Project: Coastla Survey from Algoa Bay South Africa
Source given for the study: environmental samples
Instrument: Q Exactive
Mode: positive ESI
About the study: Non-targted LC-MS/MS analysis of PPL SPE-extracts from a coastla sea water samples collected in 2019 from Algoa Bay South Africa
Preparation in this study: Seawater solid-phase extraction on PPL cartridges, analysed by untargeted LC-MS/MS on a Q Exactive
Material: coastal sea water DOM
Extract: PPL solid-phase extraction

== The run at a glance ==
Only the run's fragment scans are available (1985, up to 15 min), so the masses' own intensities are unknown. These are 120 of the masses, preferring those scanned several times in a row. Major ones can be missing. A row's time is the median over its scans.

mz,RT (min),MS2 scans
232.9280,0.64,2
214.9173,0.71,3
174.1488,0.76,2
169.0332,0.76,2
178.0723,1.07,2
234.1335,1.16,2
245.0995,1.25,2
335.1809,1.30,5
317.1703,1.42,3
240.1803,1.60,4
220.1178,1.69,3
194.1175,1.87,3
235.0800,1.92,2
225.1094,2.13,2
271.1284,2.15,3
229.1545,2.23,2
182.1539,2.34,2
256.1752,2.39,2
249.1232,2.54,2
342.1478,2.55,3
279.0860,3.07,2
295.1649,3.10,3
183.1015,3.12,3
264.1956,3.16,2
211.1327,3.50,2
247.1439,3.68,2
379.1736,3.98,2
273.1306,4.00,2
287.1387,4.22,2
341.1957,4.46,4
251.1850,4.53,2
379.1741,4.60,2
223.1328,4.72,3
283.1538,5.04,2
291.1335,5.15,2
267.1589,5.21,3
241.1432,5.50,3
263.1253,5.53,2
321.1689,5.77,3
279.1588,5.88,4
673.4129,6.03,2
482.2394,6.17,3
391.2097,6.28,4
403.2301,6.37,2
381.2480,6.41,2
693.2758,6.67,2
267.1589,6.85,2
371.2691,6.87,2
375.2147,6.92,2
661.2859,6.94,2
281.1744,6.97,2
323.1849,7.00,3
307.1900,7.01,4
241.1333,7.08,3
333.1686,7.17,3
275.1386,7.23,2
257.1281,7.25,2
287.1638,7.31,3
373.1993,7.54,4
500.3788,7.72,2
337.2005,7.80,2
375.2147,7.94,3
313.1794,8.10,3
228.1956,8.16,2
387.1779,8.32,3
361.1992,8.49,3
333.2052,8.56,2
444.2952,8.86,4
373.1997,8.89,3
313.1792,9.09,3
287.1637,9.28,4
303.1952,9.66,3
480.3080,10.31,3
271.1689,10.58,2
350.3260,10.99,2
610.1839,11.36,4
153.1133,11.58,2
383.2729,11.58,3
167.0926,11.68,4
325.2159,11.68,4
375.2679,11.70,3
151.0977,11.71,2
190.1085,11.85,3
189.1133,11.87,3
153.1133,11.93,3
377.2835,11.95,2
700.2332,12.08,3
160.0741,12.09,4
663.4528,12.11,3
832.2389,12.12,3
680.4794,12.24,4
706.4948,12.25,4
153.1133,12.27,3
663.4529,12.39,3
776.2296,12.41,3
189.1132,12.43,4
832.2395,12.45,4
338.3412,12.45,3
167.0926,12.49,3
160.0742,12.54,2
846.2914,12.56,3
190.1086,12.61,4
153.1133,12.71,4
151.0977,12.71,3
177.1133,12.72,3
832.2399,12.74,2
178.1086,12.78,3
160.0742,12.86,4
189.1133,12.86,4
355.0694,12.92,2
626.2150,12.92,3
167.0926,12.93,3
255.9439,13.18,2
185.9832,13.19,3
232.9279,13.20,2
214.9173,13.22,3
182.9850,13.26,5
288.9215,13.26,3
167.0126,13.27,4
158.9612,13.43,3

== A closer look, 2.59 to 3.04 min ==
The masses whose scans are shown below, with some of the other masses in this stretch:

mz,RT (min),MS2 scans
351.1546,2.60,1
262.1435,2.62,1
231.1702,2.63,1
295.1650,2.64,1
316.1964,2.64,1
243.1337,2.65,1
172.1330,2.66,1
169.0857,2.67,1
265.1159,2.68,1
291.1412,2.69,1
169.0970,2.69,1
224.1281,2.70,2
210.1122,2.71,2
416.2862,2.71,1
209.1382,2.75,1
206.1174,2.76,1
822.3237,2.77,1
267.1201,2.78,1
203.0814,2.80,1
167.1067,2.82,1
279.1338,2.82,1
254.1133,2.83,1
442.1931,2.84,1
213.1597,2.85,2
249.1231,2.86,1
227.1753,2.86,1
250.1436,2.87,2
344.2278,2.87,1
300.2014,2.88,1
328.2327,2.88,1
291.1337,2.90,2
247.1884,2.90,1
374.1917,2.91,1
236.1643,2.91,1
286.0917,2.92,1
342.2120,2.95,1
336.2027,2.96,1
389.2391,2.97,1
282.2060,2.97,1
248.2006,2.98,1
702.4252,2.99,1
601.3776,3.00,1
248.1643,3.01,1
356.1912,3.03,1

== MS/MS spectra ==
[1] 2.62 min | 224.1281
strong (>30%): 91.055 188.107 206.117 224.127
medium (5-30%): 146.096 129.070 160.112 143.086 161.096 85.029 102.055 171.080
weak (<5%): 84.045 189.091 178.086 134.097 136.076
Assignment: Ion formula C12H18NO3+; adduct and structure open. (p = 1.00).
Peak assignments: m/z 84.045 C4H6NO+ | m/z 85.029 C4H5O2+ | m/z 91.055 C7H7+ | m/z 102.055 C4H8NO2+ | m/z 129.070 C10H9+ | m/z 143.086 C11H11+ | m/z 146.096 C10H12N+ | m/z 160.112 C11H14N+ | m/z 161.096 C11H13O+ | m/z 171.080 C12H11O+ | m/z 188.107 C12H14NO+ | m/z 206.117 C12H16NO2+ | m/z 224.127 precursor

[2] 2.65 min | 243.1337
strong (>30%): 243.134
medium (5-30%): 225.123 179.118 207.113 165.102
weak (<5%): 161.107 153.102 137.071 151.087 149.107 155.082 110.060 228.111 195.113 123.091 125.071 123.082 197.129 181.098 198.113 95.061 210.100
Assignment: C11H19N2O4+; most likely C11H18N2O4 as [M+H]+. No structure assigned. (p = 0.96).
Peak assignments: m/z 95.061 C5H7N2+ | m/z 110.060 C6H8NO+ | m/z 123.082 C8H11O+ | m/z 123.091 C7H11N2+ | m/z 125.071 C6H9N2O+ | m/z 137.071 C7H9N2O+ | m/z 149.107 C9H13N2+ | m/z 151.087 C8H11N2O+ | m/z 153.102 C8H13N2O+ | m/z 155.082 C7H11N2O2+ | m/z 161.107 C10H13N2+ | m/z 165.102 C9H13N2O+ | m/z 179.118 C10H15N2O+ | m/z 181.098 C9H13N2O2+ | m/z 195.113 C10H15N2O2+ | m/z 197.129 C10H17N2O2+ | m/z 198.113 C10H16NO3+ | m/z 207.113 C11H15N2O2+ | m/z 225.123 C11H17N2O3+ | m/z 243.134 precursor

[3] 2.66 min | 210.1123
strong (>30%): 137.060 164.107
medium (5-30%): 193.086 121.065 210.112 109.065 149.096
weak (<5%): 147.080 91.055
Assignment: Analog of 2-amino-3-(4-methoxyphenyl)propanoic acid (COc1ccc(CC(N)C(=O)O)cc1); mass difference +14.0157, +CH2. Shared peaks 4, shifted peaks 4. So [M+H]+ of C11H15NO3. Reads as one more CH2 (methylated form or homolog). The formula is firmer than the structure.
Peak assignments: m/z 91.055 C7H7+ | m/z 109.065 C7H9O+ | m/z 121.065 C8H9O+ | m/z 137.060 C8H9O2+ | m/z 147.080 C10H11O+ | m/z 149.096 C10H13O+ | m/z 164.107 C10H14NO+ | m/z 193.086 C11H13O3+ | m/z 210.112 precursor

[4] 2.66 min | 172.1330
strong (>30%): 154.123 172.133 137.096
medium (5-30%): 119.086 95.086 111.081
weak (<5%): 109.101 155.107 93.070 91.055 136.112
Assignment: gabapentin, C9H17NO2, [M+H]+, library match (level 2). SMILES NCC1(CC(=O)O)CCCCC1. Class: Organic acids and derivatives > Carboxylic acids and derivatives.
Peak assignments: m/z 91.055 C7H7+ | m/z 93.070 C7H9+ | m/z 95.086 C7H11+ | m/z 109.101 C8H13+ | m/z 119.086 C9H11+ | m/z 136.112 C9H14N+ | m/z 137.096 C9H13O+ | m/z 154.123 C9H16NO+ | m/z 155.107 C9H15O2+ | m/z 172.133 precursor

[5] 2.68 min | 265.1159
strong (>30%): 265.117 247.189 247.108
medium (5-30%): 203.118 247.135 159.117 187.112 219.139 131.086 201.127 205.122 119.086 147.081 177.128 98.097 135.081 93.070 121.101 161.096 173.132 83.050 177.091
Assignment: Elutes with scan 2, and together they fit one molecule, C11H18N2O4, as [M+H]+ there and [M+Na]+ here. From this scan alone: Fragments with one fitting formula: 135.081 C9H11O+, 98.097 C6H12N+, 93.070 C7H9+, 83.050 C5H7O+.

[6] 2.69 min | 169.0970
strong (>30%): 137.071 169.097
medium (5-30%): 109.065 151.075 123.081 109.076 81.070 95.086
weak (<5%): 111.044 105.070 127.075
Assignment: C8H13N2O2+; most likely C8H12N2O2 as [M+H]+. No structure assigned. (p = 0.95).
Ranked candidates for C8H12N2O2 [M+H]+: methyl 4-amino-1-ethylpyrrole-2-carboxylate, CCn1cc(N)cc1C(=O)OC (0.17) | something else (0.83)
Peak assignments: m/z 81.070 C6H9+ | m/z 95.086 C7H11+ | m/z 109.065 C7H9O+ | m/z 109.076 C6H9N2+ | m/z 137.071 C7H9N2O+ | m/z 169.097 precursor

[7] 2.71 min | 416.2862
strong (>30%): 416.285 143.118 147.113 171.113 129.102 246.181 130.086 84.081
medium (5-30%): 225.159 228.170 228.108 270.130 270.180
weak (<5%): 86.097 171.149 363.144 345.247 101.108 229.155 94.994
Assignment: C19H38N5O5+; most likely C19H37N5O5 as [M+H]+. No structure assigned. (p = 0.79).
Ranked candidates for C19H37N5O5 [M+H]+: CC(C)CC(NC(=O)CN)C(=O)NC(C(=O)NC(CCCCN)C(=O)O)C(C)C (0.09) | CC(=O)NC(CCCCN)C(=O)NC(C(=O)NC(CCCCN)C(=O)O)C(C)C (in silico) (0.04) | CC(N)C(=O)NC(C(=O)NC(C(=O)NC(CCCCN)C(=O)O)C(C)C)C(C)C (in silico) (0.03) | something else (0.84)
Peak assignments: m/z 84.081 C5H10N+ | m/z 86.097 C5H12N+ | m/z 129.102 C6H13N2O+ | m/z 130.086 C6H12NO2+ | m/z 143.118 C7H15N2O+ | m/z 147.113 C6H15N2O2+ | m/z 171.113 C8H15N2O2+ | m/z 171.149 C9H19N2O+ | m/z 225.159 C10H19N5O+• | m/z 228.170 C11H22N3O2+ | m/z 246.181 C11H24N3O3+ | m/z 416.285 precursor

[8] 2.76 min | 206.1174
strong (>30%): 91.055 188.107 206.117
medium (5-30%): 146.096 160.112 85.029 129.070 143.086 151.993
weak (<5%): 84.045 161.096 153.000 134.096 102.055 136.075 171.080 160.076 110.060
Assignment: Ion formula C12H16NO2+; adduct and structure open. (p = 0.99).
Peak assignments: m/z 84.045 C4H6NO+ | m/z 85.029 C4H5O2+ | m/z 91.055 C7H7+ | m/z 129.070 C10H9+ | m/z 143.086 C11H11+ | m/z 146.096 C10H12N+ | m/z 160.112 C11H14N+ | m/z 188.107 C12H14NO+ | m/z 206.117 precursor

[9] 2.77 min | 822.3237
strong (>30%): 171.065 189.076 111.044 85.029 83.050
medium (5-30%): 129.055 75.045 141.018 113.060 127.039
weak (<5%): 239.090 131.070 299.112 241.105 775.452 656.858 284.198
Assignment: Ion formula probably C32H56NO23+. (p = 0.79).
Peak assignments: m/z 75.045 C3H7O2+ | m/z 83.050 C5H7O+ | m/z 85.029 C4H5O2+ | m/z 111.044 C6H7O2+ | m/z 113.060 C6H9O2+ | m/z 127.039 C6H7O3+ | m/z 129.055 C6H9O3+ | m/z 141.018 C6H5O4+ | m/z 171.065 C8H11O4+ | m/z 189.076 C8H13O5+

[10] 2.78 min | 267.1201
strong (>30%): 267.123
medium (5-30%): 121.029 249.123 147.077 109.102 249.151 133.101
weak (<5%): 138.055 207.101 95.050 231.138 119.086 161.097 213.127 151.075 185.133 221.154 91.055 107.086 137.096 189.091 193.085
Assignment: Precursor loses C2H4O2 to 207.101. Fragments with one fitting formula: 147.077 C5H11N2O3+, 137.096 C9H13O+, 109.102 C8H13+, 107.086 C8H11+, 95.050 C6H7O+, 91.055 C7H7+. Often a marker: 91.055 (benzyl or tropylium); isomers are possible.

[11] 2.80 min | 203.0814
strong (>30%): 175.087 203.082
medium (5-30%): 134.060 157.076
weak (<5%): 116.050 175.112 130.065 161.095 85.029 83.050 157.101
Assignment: Ion formula C11H11N2O2+; adduct and structure open. (p = 1.00).
Peak assignments: m/z 134.060 C8H8NO+ | m/z 157.076 C10H9N2+ | m/z 175.087 C10H11N2O+ | m/z 203.082 precursor

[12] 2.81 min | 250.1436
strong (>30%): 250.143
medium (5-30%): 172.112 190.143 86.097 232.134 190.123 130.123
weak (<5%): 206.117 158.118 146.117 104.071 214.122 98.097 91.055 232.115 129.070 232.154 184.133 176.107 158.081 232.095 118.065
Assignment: Ion formula C14H20NO3+; adduct and structure open. (p = 0.99).
Peak assignments: m/z 86.097 C5H12N+ | m/z 91.055 C7H7+ | m/z 98.097 C6H12N+ | m/z 104.071 C4H10NO2+ | m/z 118.065 C8H8N+ | m/z 129.070 C10H9+ | m/z 130.123 C7H16NO+ | m/z 146.117 C7H16NO2+ | m/z 158.081 C7H12NO3+ | m/z 158.118 C8H16NO2+ | m/z 172.112 C12H14N+ | m/z 176.107 C11H14NO+ | m/z 184.133 C10H18NO2+ | m/z 190.123 C12H16NO+ | m/z 206.117 C12H16NO2+ | m/z 214.122 C14H16NO+ | m/z 232.134 C14H18NO2+ | m/z 250.143 precursor

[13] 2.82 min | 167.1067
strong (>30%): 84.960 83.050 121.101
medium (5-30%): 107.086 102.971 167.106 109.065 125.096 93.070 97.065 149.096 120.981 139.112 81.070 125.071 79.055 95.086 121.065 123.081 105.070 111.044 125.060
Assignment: Ion formula C10H15O2+; adduct and structure open. (p = 1.00).
Peak assignments: m/z 79.055 C6H7+ | m/z 81.070 C6H9+ | m/z 83.050 C5H7O+ | m/z 93.070 C7H9+ | m/z 95.086 C7H11+ | m/z 97.065 C6H9O+ | m/z 105.070 C8H9+ | m/z 107.086 C8H11+ | m/z 109.065 C7H9O+ | m/z 111.044 C6H7O2+ | m/z 121.065 C8H9O+ | m/z 121.101 C9H13+ | m/z 123.081 C8H11O+ | m/z 125.060 C7H9O2+ | m/z 125.096 C8H13O+ | m/z 139.112 C9H15O+ | m/z 149.096 C10H13O+ | m/z 167.106 precursor

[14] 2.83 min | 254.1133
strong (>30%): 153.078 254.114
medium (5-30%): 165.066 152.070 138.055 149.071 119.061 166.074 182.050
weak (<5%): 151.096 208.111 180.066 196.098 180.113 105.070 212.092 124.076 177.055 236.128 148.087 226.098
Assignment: Ion formula C11H16N3O4+; adduct and structure open. (p = 0.96). Likely class: Pyridines and derivatives.
Peak assignments: m/z 119.061 C7H7N2+ | m/z 138.055 C7H8NO2+ | m/z 149.071 C8H9N2O+ | m/z 152.070 C8H10NO2+ | m/z 153.078 C8H11NO2+• | m/z 165.066 C8H9N2O2+ | m/z 254.114 precursor

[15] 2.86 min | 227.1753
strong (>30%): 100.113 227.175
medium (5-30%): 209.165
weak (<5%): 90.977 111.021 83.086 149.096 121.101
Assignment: Ion formula C12H23N2O2+; adduct and structure open. (p = 1.00).
Peak assignments: m/z 100.113 C6H14N+ | m/z 209.165 C12H21N2O+ | m/z 227.175 precursor

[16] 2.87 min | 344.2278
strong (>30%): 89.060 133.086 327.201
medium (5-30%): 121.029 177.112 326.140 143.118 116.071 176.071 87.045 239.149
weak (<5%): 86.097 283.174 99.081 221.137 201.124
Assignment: heptaethylene glycol, OCCOCCOCCOCCOCCOCCOCCO; C14H30O8, [M+NH4]+. No standard was run. (p = 0.93). Likely class: Organooxygen compounds.
Ranked candidates for C14H30O8 [M+NH4]+: heptaethylene glycol, OCCOCCOCCOCCOCCOCCOCCO (0.93) | something else (0.07)
Peak assignments: m/z 87.045 C4H7O2+ | m/z 89.060 C4H9O2+ from *CCOCCO | m/z 121.029 C7H5O2+ | m/z 133.086 C6H13O3+ from *CCOCCOCCO | m/z 177.112 C8H17O4+ from *CCOCCOCCOCCO | m/z 239.149 C10H23O6+ from *OCCOCCOCCOCCOCCO | m/z 327.201 C14H31O8+

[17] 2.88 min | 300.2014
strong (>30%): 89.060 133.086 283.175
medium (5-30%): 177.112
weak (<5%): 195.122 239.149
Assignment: Hexaethylene glycol, OCCOCCOCCOCCOCCOCCO; C12H26O7, [M+NH4]+. No standard was run. (p = 0.95). Likely class: Organooxygen compounds.
Ranked candidates for C12H26O7 [M+NH4]+: Hexaethylene glycol, OCCOCCOCCOCCOCCOCCO (0.95) | something else (0.05)
Peak assignments: m/z 89.060 C4H9O2+ from *CCOCCO | m/z 133.086 C6H13O3+ from *CCOCCOCCO | m/z 283.175 C12H27O7+

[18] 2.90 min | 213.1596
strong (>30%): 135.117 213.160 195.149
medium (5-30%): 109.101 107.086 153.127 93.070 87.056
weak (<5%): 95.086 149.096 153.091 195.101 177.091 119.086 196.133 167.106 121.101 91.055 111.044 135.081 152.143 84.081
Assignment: Ion formula C11H21N2O2+; adduct and structure open. (p = 0.99).
Peak assignments: m/z 87.056 C3H7N2O+ | m/z 93.070 C7H9+ | m/z 95.086 C7H11+ | m/z 107.086 C8H11+ | m/z 109.101 C8H13+ | m/z 135.117 C10H15+ | m/z 149.096 C10H13O+ | m/z 153.091 C9H13O2+ | m/z 153.127 C10H17O+ | m/z 195.149 C11H19N2O+ | m/z 213.160 precursor

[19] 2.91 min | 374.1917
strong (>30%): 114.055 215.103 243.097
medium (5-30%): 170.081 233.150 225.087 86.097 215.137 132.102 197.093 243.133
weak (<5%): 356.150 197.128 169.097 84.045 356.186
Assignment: C16H28N3O7+; most likely C16H27N3O7 as [M+H]+. No structure assigned. (p = 0.73). Likely class: Carboxylic acids and derivatives.
Peak assignments: m/z 86.097 C5H12N+ | m/z 114.055 C5H8NO2+ | m/z 132.102 C6H14NO2+ | m/z 170.081 C8H12NO3+ | m/z 197.093 C9H13N2O3+ | m/z 215.103 C9H15N2O4+ | m/z 225.087 C10H13N2O4+ | m/z 233.150 C10H21N2O4+ | m/z 243.097 C10H15N2O5+

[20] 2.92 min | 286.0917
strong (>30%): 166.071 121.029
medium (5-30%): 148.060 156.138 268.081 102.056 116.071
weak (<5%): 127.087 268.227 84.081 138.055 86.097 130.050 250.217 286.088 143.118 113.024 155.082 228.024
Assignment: C12H16NO7+; most likely C12H15NO7 as [M+H]+. No structure assigned. (p = 0.98). Likely class: Benzene and substituted derivatives.
Peak assignments: m/z 102.056 C4H8NO2+ | m/z 116.071 C5H10NO2+ | m/z 121.029 C7H5O2+ | m/z 148.060 C5H10NO4+ | m/z 166.071 C5H12NO5+

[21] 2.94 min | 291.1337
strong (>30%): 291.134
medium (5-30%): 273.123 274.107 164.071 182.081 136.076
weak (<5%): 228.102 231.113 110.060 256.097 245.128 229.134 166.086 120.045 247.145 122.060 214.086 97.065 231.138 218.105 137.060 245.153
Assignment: Ion formula C15H19N2O4+; adduct and structure open. (p = 0.99).
Peak assignments: m/z 97.065 C6H9O+ | m/z 110.060 C6H8NO+ | m/z 120.045 C7H6NO+ | m/z 122.060 C7H8NO+ | m/z 136.076 C8H10NO+ | m/z 137.060 C8H9O2+ | m/z 164.071 C9H10NO2+ | m/z 166.086 C9H12NO2+ | m/z 182.081 C9H12NO3+ | m/z 214.086 C13H12NO2+ | m/z 228.102 C14H14NO2+ | m/z 229.134 C14H17N2O+ | m/z 231.113 C13H15N2O2+ | m/z 247.145 C14H19N2O2+ | m/z 256.097 C15H14NO3+ | m/z 273.123 C15H17N2O3+ | m/z 274.107 C15H16NO4+ | m/z 291.134 precursor

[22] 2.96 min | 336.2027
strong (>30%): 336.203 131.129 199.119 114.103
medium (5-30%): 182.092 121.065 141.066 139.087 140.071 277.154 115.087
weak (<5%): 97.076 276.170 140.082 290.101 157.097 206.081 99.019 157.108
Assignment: C16H26N5O3+; most likely C16H25N5O3 as [M+H]+. No structure assigned. (p = 0.97).
Ranked candidates for C16H25N5O3 [M+H]+: N=C(N)NCCCCNC(=O)CC(=O)NCCc1ccc(O)cc1 (in silico) (0.18) | something else (0.82)
Peak assignments: m/z 97.076 C5H9N2+ | m/z 114.103 C5H12N3+ | m/z 115.087 C5H11N2O+ | m/z 121.065 C8H9O+ | m/z 131.129 C5H15N4+ | m/z 139.087 C7H11N2O+ | m/z 140.071 C7H10NO2+ | m/z 141.066 C6H9N2O2+ | m/z 182.092 C8H12N3O2+ | m/z 199.119 C8H15N4O2+ | m/z 276.170 C15H22N3O2+ | m/z 336.203 precursor

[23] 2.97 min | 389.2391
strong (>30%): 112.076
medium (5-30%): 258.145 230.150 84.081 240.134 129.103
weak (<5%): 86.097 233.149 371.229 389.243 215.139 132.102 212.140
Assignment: C17H33N4O6+; most likely C17H32N4O6 as [M+H]+. No structure assigned. (p = 0.98). Likely class: Carboxylic acids and derivatives.
Peak assignments: m/z 84.081 C5H10N+ | m/z 86.097 C5H12N+ | m/z 112.076 C6H10NO+ | m/z 129.103 C6H13N2O+ | m/z 230.150 C10H20N3O3+ | m/z 240.134 C11H18N3O3+ | m/z 258.145 C11H20N3O4+ | m/z 389.243 precursor

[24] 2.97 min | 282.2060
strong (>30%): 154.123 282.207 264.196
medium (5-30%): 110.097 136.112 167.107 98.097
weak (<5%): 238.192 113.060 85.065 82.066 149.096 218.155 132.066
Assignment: C16H28NO3+; most likely C16H27NO3 as [M+H]+. No structure assigned. (p = 0.84).
Peak assignments: m/z 85.065 C5H9O+ | m/z 98.097 C6H12N+ | m/z 110.097 C7H12N+ | m/z 113.060 C6H9O2+ | m/z 136.112 C9H14N+ | m/z 154.123 C9H16NO+ | m/z 167.107 C10H15O2+ | m/z 264.196 C16H26NO2+ | m/z 282.207 precursor

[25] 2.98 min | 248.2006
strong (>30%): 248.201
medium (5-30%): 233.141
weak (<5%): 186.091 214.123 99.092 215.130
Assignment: Ion formula probably C16H26NO+.

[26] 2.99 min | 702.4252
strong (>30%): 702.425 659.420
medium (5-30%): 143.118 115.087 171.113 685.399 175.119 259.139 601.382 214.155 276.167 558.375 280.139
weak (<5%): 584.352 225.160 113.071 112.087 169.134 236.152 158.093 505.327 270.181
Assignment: Precursor loses NH3 to 685.399, HNCO to 659.420. Fragments with one fitting formula: 169.134 C9H17N2O+, 158.093 C6H12N3O2+, 143.118 C7H15N2O+, 115.087 C5H11N2O+, 113.071 C5H9N2O+, 112.087 C5H10N3+.

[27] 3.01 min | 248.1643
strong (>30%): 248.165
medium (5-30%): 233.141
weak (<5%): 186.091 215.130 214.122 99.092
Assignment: Ion formula C15H22NO2+; adduct and structure open. (p = 0.96).
Ranked candidates for C15H21NO2 [M+H]+: 1-butyl-6,7-dimethoxy-3,4-dihydroisoquinoline, CCCCC1=NCCc2cc(OC)c(OC)cc21 (0.10) | Naxagolide, CCCN1CCOC2c3cc(O)ccc3CCC21 (0.03) | something else (0.87)
Peak assignments: m/z 186.091 C12H12NO+ | m/z 214.122 C14H16NO+ | m/z 233.141 C14H19NO2+• | m/z 248.165 precursor

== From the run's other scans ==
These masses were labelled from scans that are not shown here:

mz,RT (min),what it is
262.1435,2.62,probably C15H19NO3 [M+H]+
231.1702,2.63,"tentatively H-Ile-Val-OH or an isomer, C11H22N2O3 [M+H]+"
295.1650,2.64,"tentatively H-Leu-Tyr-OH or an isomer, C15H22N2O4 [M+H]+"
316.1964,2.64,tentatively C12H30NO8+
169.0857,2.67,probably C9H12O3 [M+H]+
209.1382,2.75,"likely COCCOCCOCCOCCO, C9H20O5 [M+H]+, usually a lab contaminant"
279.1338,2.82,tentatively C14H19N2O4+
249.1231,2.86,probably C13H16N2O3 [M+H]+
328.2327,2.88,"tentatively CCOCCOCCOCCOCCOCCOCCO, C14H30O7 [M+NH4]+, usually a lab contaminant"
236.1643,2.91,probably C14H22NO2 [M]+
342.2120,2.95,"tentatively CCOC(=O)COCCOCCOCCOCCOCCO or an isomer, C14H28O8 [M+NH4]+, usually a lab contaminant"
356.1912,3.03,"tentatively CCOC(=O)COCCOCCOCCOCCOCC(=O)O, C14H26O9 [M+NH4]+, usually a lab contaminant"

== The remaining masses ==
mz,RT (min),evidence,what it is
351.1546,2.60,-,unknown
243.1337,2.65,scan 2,probably C11H18N2O4 [M+H]+
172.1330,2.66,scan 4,"putatively gabapentin, C9H17NO2 [M+H]+"
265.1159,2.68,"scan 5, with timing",probably [M+Na]+ of the molecule that gives 243.1337 (C11H18N2O4)
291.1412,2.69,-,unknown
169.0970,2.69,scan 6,probably C8H12N2O2 [M+H]+
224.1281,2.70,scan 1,C12H18NO3+
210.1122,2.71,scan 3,probably C11H15NO3 [M+H]+
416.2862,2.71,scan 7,probably C19H37N5O5 [M+H]+
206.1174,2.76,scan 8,C12H16NO2+
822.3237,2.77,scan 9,tentatively C32H56NO23+
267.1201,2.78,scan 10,unknown
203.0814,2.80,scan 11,C11H11N2O2+
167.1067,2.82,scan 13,C10H15O2+
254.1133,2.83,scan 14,C11H16N3O4+
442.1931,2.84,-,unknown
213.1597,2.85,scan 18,C11H21N2O2+
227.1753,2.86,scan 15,C12H23N2O2+
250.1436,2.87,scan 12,C14H20NO3+
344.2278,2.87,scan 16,"heptaethylene glycol, C14H30O8 [M+NH4]+, usually a lab contaminant"
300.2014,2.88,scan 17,"Hexaethylene glycol, C12H26O7 [M+NH4]+, usually a lab contaminant"
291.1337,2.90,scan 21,C15H19N2O4+
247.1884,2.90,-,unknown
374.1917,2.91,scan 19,probably C16H27N3O7 [M+H]+
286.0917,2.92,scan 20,probably C12H15NO7 [M+H]+
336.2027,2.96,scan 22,probably C16H25N5O3 [M+H]+
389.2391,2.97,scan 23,probably C17H32N4O6 [M+H]+
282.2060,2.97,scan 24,probably C16H27NO3 [M+H]+
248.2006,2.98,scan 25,tentatively C16H26NO+
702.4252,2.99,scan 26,unknown
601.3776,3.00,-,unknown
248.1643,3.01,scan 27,C15H22NO2+

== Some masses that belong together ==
- At 2.65 min, 2 masses probably come from one molecule, C11H18N2O4: 243.1337 [M+H]+ and 265.1159 [M+Na]+.